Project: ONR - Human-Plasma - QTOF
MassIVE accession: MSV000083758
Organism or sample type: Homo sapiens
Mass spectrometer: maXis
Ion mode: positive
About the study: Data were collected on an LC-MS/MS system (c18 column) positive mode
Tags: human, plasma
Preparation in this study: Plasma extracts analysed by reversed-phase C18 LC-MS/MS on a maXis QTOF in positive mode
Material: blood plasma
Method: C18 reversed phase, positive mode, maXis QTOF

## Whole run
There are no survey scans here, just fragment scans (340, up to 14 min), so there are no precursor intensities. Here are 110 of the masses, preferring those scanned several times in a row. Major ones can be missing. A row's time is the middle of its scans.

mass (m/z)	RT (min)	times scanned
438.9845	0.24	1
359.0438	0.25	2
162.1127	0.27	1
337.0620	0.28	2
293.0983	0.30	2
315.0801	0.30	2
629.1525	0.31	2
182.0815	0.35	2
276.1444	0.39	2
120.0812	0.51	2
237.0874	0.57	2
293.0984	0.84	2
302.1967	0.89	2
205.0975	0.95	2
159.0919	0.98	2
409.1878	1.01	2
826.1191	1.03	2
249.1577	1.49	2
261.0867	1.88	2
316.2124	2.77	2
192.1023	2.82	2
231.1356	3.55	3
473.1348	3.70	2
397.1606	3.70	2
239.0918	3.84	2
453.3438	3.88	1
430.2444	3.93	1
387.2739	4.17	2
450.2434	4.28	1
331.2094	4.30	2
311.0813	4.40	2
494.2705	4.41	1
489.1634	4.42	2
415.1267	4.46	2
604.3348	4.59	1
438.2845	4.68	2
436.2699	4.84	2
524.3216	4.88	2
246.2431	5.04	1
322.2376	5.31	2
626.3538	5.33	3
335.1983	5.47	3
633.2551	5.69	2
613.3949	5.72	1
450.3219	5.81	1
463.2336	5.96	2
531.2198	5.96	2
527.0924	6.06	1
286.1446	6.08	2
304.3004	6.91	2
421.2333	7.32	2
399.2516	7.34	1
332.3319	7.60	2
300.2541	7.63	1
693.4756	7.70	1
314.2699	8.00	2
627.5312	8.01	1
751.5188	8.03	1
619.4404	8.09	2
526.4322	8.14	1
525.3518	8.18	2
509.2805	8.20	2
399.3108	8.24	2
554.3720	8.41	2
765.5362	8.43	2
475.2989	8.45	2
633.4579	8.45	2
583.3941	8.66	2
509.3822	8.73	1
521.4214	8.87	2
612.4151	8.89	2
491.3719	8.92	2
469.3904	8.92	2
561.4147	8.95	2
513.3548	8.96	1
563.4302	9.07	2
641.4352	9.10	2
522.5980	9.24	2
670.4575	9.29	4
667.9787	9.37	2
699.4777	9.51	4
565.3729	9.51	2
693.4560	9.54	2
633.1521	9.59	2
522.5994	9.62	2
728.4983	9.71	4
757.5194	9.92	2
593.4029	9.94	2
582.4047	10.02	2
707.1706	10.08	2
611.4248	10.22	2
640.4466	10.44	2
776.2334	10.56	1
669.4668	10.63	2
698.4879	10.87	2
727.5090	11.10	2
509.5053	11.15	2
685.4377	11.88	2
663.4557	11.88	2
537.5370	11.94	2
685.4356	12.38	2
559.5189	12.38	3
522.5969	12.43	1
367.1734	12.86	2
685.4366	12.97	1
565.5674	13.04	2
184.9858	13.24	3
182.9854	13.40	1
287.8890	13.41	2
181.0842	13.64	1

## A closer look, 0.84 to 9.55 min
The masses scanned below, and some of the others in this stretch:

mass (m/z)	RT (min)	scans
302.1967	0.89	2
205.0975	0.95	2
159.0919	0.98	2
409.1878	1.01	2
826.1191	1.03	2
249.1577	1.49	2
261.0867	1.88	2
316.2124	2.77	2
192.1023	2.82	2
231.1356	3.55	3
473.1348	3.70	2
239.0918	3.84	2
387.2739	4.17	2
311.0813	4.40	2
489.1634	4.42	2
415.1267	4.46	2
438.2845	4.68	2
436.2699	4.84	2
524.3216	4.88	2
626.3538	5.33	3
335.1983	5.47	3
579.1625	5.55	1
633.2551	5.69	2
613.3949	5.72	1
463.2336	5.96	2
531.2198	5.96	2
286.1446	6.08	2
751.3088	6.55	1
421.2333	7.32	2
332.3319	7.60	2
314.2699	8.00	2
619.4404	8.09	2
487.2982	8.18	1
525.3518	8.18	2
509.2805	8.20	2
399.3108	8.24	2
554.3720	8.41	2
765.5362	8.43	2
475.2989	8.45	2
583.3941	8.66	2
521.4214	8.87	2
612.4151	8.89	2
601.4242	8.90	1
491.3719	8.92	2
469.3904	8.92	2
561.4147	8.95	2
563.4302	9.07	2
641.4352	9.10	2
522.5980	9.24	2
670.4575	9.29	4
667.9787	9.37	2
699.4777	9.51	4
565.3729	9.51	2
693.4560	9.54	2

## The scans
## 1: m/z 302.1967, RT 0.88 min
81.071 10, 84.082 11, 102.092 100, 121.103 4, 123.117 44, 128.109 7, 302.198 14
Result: Tentatively CC1(C)CC(OC(=O)CCC(=O)O)CC(C)(C)N1CCO (C15H27NO5, [M+H]+).
Candidates for C15H27NO5 [M+H]+, with the chance of each: 65% CC1(C)CC(OC(=O)CCC(=O)O)CC(C)(C)N1CCO | 5% CC1(C)CC(O)CC(C)(C)N1CCOC(=O)CCC(=O)O | 4% CCON1C(C)(C)CC(OC(=O)CCC(=O)O)CC1(C)C | 3% CC(O)N1C(C)(C)CC(OC(=O)CCC(=O)O)CC1(C)C | 23% other
Annotated peaks: 81.071 C6H9+ | 84.082 C5H10N+ | 102.092 C5H12NO+ | 123.117 C9H15+ (C6H13NO5 lost) | 302.198 C15H28NO5+ precursor

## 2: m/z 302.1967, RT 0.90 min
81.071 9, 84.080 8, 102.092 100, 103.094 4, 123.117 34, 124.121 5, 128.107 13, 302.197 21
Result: Tentatively CC1(C)CC(OC(=O)CCC(=O)O)CC(C)(C)N1CCO (C15H27NO5, [M+H]+).
Candidates for C15H27NO5 [M+H]+, with the chance of each: 66% CC1(C)CC(OC(=O)CCC(=O)O)CC(C)(C)N1CCO | 5% CC1(C)CC(O)CC(C)(C)N1CCOC(=O)CCC(=O)O | 4% CCON1C(C)(C)CC(OC(=O)CCC(=O)O)CC1(C)C | 3% CC(O)N1C(C)(C)CC(OC(=O)CCC(=O)O)CC1(C)C | 22% other
Annotated peaks: 84.080 C5H10N+ | 102.092 C5H12NO+ | 123.117 C9H15+ (C6H13NO5 lost) | 128.107 C7H14NO+ (C8H14O4 lost) | 302.197 C15H28NO5+ precursor

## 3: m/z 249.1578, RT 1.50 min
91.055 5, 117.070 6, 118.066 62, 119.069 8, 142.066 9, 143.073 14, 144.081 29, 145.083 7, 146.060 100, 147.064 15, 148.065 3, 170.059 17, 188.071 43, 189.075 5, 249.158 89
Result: The ion is C12H22N2NaO2+. Another ion of the same compound would help confirm this.

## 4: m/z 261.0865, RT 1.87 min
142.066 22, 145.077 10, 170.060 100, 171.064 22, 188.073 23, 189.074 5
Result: Tentatively O=C(O)C1Cc2c([nH]c3ccccc23)C(C(=O)O)N1 (C13H12N2O4, [M+H]+).
Candidates for C13H12N2O4 [M+H]+, with the chance of each: 59% O=C(O)C1Cc2c([nH]c3ccccc23)C(C(=O)O)N1 | 41% other
Annotated peaks: 142.066 C10H8N+ (C3H5NO4 lost) | 145.077 C9H9N2+ (C4H4O4 lost) | 170.060 C11H8NO+ (C2H5NO3 lost)

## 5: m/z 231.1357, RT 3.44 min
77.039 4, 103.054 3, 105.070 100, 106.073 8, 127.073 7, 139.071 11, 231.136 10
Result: Tentatively 2-N-[(2-methylphenyl)methyl]-1,3,5-triazine-2,4,6-triamine, Cc1ccccc1CNc1nc(N)nc(N)n1 (C11H14N6, [M+H]+).
Candidates for C11H14N6 [M+H]+, with the chance of each: 51% 2-N-[(2-methylphenyl)methyl]-1,3,5-triazine-2,4,6-triamine, Cc1ccccc1CNc1nc(N)nc(N)n1 | 4% 2-N-[(4-methylphenyl)methyl]-1,3,5-triazine-2,4,6-triamine, Cc1ccc(CNc2nc(N)nc(N)n2)cc1 | 45% other

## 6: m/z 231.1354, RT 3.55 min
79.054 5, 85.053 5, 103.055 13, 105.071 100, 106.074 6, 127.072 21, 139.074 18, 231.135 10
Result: C11H15N6+; most likely C11H14N6 as [M+H]+. No structure assigned.
Candidates for C11H14N6 [M+H]+, with the chance of each: 50% 2-N-[(2-methylphenyl)methyl]-1,3,5-triazine-2,4,6-triamine, Cc1ccccc1CNc1nc(N)nc(N)n1 | 4% 2-N-[(4-methylphenyl)methyl]-1,3,5-triazine-2,4,6-triamine, Cc1ccc(CNc2nc(N)nc(N)n2)cc1 | 46% other
Annotated peaks: 79.054 C6H7+ (C5H8N6 lost) | 231.135 C11H15N6+ precursor

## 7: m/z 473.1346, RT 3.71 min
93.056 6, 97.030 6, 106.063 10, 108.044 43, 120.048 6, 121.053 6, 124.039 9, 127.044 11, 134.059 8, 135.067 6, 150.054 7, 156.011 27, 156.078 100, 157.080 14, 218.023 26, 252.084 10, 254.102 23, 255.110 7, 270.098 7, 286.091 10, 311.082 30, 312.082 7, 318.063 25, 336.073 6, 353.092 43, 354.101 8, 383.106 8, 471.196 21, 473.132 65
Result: Precursor loses C6H10O5 to 311.082. Fragments with one fitting formula: 135.067 C6H7N4+. No formula scored well. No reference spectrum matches.

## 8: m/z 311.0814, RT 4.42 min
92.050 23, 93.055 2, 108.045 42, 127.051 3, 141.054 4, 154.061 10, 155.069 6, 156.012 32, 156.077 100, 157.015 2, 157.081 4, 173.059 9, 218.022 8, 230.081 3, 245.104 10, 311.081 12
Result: [M+H]+ of C12H14N4O4S, probably Sulfadimethoxine, COc1cc(NS(=O)(=O)c2ccc(N)cc2)nc(OC)n1. Class: Benzene and substituted derivatives.
Candidates for C12H14N4O4S [M+H]+, with the chance of each: 79% Sulfadimethoxine, COc1cc(NS(=O)(=O)c2ccc(N)cc2)nc(OC)n1 | 9% sulphamoprine, COc1cc(OC)nc(NS(=O)(=O)c2ccc(N)cc2)n1 | 5% Sulfadoxine, COc1ncnc(NS(=O)(=O)c2ccc(N)cc2)c1OC | 7% other
Annotated peaks: 92.050 C6H6N+ from *c1ccc(N)cc1 | 108.045 C6H6NO+ | 154.061 C6H8N3O2+ from *Nc1cc(OC)nc(OC)n1 | 156.012 C6H6NO2S+ from *S(=O)(=O)c1ccc(N)cc1 | 156.077 C6H10N3O2+ from *Nc1cc(OC)nc(OC)n1 | 245.104 C12H13N4O2+ (H2O2S lost) | 311.081 C12H15N4O4S+ precursor

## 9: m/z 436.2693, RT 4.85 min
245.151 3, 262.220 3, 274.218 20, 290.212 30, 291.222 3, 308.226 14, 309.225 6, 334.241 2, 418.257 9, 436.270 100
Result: C24H38NO6+; most likely C24H37NO6 as [M+H]+. No structure assigned. A better scan would help confirm this.
Annotated peaks: 274.218 C18H28NO+ (C6H10O5 lost) | 290.212 C18H28NO2+ (C6H10O4 lost) | 436.270 C24H38NO6+ precursor

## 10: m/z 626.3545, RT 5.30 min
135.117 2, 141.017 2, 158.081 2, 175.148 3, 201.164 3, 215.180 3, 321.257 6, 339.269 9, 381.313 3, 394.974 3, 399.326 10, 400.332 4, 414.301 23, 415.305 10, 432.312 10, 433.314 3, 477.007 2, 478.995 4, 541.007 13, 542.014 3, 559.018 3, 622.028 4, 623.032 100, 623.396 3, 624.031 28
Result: C32H52NO11+; most likely C32H51NO11 as [M+H]+. No structure assigned. Some main peaks are unassigned, so the spectrum may be mixed.

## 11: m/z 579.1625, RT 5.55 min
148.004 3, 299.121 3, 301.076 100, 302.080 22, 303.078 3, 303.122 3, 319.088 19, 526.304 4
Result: Best ion formula, uncertain: C36H30NaO2P2+.

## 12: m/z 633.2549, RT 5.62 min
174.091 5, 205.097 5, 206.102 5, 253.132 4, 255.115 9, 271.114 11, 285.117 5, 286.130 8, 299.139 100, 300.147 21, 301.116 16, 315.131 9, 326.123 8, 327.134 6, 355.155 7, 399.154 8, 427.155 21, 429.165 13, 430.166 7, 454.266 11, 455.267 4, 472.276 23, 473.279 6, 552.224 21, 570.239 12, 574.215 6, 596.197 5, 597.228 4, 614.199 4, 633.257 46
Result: Best ion formula, uncertain: C33H37N4O9+. This spectrum alone may not be enough to confirm it.
Annotated peaks: 174.091 C11H12NO+ | 205.097 C11H13N2O2+ | 206.102 C8H16NO5+ | 271.114 C8H19N2O8+ | 286.130 C13H20NO6+ | 299.139 C17H19N2O3+ | 300.147 C17H20N2O3+• | 301.116 C11H17N4O6+ | 315.131 C12H19N4O6+ | 326.123 C15H20NO7+ | 327.134 C18H19N2O4+ | 355.155 C21H23O5+ | 427.155 C27H23O5+ | 430.166 C26H24NO5+ | 552.224 C30H34NO9+ (C3H3N3 lost) | 633.257 C33H37N4O9+ precursor

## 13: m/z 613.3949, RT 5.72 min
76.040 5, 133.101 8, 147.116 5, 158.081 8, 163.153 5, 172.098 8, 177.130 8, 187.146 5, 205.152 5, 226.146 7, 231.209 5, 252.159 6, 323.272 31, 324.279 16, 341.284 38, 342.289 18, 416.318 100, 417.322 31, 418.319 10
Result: Fragments with one fitting formula: 158.081 C7H12NO3+, 133.101 C10H13+, 76.040 C2H6NO2+. No formula scored well. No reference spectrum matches.

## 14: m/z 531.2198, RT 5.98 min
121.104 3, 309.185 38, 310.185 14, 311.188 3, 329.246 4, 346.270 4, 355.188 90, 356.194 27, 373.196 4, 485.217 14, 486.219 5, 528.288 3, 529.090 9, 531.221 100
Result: C26H36NaO10+; most likely C26H36O10 as [M+Na]+. No structure assigned.
Annotated peaks: 355.188 C20H28NaO4+ (C6H8O6 lost) | 485.217 C25H34NaO8+ (CH2O2 lost) | 531.221 C26H36NaO10+ precursor

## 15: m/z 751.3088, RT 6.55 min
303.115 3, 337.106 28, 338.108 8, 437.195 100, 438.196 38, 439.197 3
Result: Tentative formulas, best first: C40H51N2O8S2+ 0.39; C37H52O14P+ 0.20; C42H48NaO11+ 0.15. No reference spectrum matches.

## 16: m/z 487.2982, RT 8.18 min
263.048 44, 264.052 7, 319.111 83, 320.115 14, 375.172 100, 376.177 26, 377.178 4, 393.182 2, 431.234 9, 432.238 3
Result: Tentatively CC(C)(C)c1cc2c(c(C(C)(C)C)c1)OP(=O)(O)Oc1c(cc(C(C)(C)C)cc1C(C)(C)C)C2 (C29H43O4P, [M+H]+).
Candidates for C29H43O4P [M+H]+, with the chance of each: 53% CC(C)(C)c1cc2c(c(C(C)(C)C)c1)OP(=O)(O)Oc1c(cc(C(C)(C)C)cc1C(C)(C)C)C2 | 4% CC(C)(C)c1ccc2c(C(C)(C)C)c1Cc1c(C(C)(C)C)ccc(c1C(C)(C)C)OP(=O)(O)O2 | 4% COP1(=O)Oc2c(cc(C(C)(C)C)cc2C(C)(C)C)-c2cc(C(C)(C)C)cc(C(C)(C)C)c2O1 | 4% CC(C)(C)c1cc2c(c(C(C)(C)C)c1)Cc1c(cc(C(C)(C)C)cc1C(C)(C)C)OP(=O)(O)O2 | 35% other
Annotated peaks: 263.048 C13H12O4P+ | 319.111 C17H20O4P+ (C12H24 lost) | 375.172 C21H28O4P+ (C8H16 lost) | 431.234 C25H36O4P+ (C4H8 lost)

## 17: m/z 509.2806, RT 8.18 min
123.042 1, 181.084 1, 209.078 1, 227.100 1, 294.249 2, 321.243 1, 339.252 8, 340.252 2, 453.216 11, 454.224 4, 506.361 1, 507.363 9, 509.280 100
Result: Comes out with scan 16, and the two masses fit one molecule, C29H43O4P, as [M+H]+ there and [M+Na]+ here. So this ion is probably C29H43NaO4P+.

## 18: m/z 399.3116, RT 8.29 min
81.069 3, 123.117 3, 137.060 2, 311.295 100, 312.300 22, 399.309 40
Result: Tentative formulas, best first: C23H43O5+ 0.50. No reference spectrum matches.

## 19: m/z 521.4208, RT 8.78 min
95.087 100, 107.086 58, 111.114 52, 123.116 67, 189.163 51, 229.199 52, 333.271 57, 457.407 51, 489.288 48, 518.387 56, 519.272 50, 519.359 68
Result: Best ion formula, uncertain: C32H57O5+. Some main peaks are unassigned, so the spectrum may be mixed.

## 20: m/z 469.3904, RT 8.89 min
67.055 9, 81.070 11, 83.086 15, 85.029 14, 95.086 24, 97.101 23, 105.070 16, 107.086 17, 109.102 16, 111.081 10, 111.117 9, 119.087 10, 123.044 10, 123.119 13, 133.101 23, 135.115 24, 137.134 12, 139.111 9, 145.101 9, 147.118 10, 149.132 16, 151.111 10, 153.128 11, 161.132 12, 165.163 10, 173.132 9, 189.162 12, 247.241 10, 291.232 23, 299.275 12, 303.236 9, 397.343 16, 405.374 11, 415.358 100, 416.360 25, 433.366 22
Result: Best ion formula, uncertain: C28H53O5+. A better scan would help confirm this.
Annotated peaks: 67.055 C5H7+ | 81.070 C6H9+ | 83.086 C6H11+ | 85.029 C4H5O2+ | 95.086 C7H11+ | 97.101 C7H13+ | 105.070 C8H9+ | 107.086 C8H11+ | 109.102 C8H13+ | 111.081 C7H11O+ | 111.117 C8H15+ | 123.044 C7H7O2+ | 133.101 C10H13+ | 137.134 C10H17+ | 145.101 C11H13+ | 149.132 C11H17+ | 151.111 C10H15O+ | 153.128 C10H17O+ | 161.132 C12H17+ | 405.374 C27H49O2+ (CH2O2 + H2O lost) | 415.358 C28H47O2+ (3 H2O lost)

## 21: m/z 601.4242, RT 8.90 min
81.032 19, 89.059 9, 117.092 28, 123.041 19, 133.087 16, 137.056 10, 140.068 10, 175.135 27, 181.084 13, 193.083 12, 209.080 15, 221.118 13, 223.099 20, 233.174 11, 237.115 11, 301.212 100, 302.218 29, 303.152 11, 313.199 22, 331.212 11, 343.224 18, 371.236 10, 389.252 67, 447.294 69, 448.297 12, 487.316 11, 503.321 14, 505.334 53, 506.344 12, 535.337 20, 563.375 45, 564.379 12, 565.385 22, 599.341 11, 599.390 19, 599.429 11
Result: Fragments with one fitting formula: 133.087 C6H13O3+, 117.092 C6H13O2+. No formula scored well. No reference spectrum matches.

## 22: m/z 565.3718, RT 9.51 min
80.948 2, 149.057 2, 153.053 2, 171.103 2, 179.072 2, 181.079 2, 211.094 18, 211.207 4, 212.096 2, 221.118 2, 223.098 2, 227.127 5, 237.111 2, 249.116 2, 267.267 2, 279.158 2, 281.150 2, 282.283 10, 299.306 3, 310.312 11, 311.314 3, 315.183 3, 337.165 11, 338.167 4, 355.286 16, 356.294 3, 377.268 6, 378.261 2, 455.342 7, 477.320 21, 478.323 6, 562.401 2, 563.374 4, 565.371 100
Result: Best ion formula, uncertain: C30H54NaO8+.
Annotated peaks: 149.057 C7H10NaO2+ | 153.053 C6H10NaO3+ | 171.103 C9H15O3+ | 211.094 C9H16NaO4+ | 221.118 C13H17O3+ | 223.098 C12H15O4+ | 237.111 C11H18NaO4+ | 279.158 C14H24NaO4+ | 355.286 C21H39O4+ | 565.371 C30H54NaO8+ precursor

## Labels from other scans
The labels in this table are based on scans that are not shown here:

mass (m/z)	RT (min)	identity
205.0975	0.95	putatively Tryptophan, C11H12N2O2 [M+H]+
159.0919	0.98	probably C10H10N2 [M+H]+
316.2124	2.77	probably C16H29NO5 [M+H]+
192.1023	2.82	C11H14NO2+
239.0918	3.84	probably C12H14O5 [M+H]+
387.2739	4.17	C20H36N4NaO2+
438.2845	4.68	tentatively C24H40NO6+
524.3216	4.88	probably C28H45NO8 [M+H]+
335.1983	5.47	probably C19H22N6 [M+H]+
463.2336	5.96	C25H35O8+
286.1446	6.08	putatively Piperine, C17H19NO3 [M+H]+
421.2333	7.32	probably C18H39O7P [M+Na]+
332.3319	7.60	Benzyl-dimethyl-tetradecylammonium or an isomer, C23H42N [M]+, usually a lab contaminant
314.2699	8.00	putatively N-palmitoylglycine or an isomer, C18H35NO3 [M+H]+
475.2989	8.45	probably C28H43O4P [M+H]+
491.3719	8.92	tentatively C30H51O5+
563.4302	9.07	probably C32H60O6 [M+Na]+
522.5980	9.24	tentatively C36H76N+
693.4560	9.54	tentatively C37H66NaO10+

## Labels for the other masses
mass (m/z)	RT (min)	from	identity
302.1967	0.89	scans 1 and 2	tentatively CC1(C)CC(OC(=O)CCC(=O)O)CC(C)(C)N1CCO, C15H27NO5 [M+H]+, usually a lab contaminant
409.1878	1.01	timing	probably [2M+H]+ of the molecule that gives 205.0975 (putatively Tryptophan)
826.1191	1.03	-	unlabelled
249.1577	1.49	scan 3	probably C12H22N2NaO2+
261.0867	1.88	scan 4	tentatively O=C(O)C1Cc2c([nH]c3ccccc23)C(C(=O)O)N1, C13H12N2O4 [M+H]+
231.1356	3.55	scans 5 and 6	tentatively 2-N-[(2-methylphenyl)methyl]-1,3,5-triazine-2,4,6-triamine, C11H14N6 [M+H]+
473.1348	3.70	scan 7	unlabelled
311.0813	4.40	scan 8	likely Sulfadimethoxine, C12H14N4O4S [M+H]+, often an added standard
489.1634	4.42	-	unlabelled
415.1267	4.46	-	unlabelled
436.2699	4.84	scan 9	probably C24H37NO6 [M+H]+
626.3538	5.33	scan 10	probably C32H51NO11 [M+H]+ (the spectrum may be mixed)
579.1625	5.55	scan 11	tentatively C36H30NaO2P2+
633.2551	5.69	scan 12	tentatively C33H37N4O9+
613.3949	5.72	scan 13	unlabelled
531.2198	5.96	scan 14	probably C26H36O10 [M+Na]+
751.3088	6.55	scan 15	unlabelled
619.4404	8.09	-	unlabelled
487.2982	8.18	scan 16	tentatively CC(C)(C)c1cc2c(c(C(C)(C)C)c1)OP(=O)(O)Oc1c(cc(C(C)(C)C)cc1C(C)(C)C)C2, C29H43O4P [M+H]+, usually a lab contaminant
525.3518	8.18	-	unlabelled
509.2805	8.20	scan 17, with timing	probably [M+Na]+ of the molecule that gives 487.2982 (C29H43O4P), usually a lab contaminant
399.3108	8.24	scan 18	unlabelled
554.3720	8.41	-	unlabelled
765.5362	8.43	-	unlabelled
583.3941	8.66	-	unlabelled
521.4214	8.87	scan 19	tentatively C32H57O5+ (the spectrum may be mixed)
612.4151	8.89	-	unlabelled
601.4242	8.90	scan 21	unlabelled
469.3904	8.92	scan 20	tentatively C28H53O5+
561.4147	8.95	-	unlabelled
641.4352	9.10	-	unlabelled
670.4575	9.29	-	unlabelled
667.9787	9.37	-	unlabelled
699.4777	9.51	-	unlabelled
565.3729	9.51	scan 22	tentatively C30H54NaO8+

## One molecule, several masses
- At 0.95 min, 2 masses probably come from one molecule, putatively Tryptophan (C11H12N2O2): 205.0975 [M+H]+ and 409.1878 [2M+H]+.
- At 8.18 min, 2 masses probably come from one molecule, tentatively CC(C)(C)c1cc2c(c(C(C)(C)C)c1)OP(=O)(O)Oc1c(cc(C(C)(C)C)cc1C(C)(C)C)C2 (C29H43O4P), usually a lab contaminant: 487.2982 [M+H]+ and 509.2805 [M+Na]+.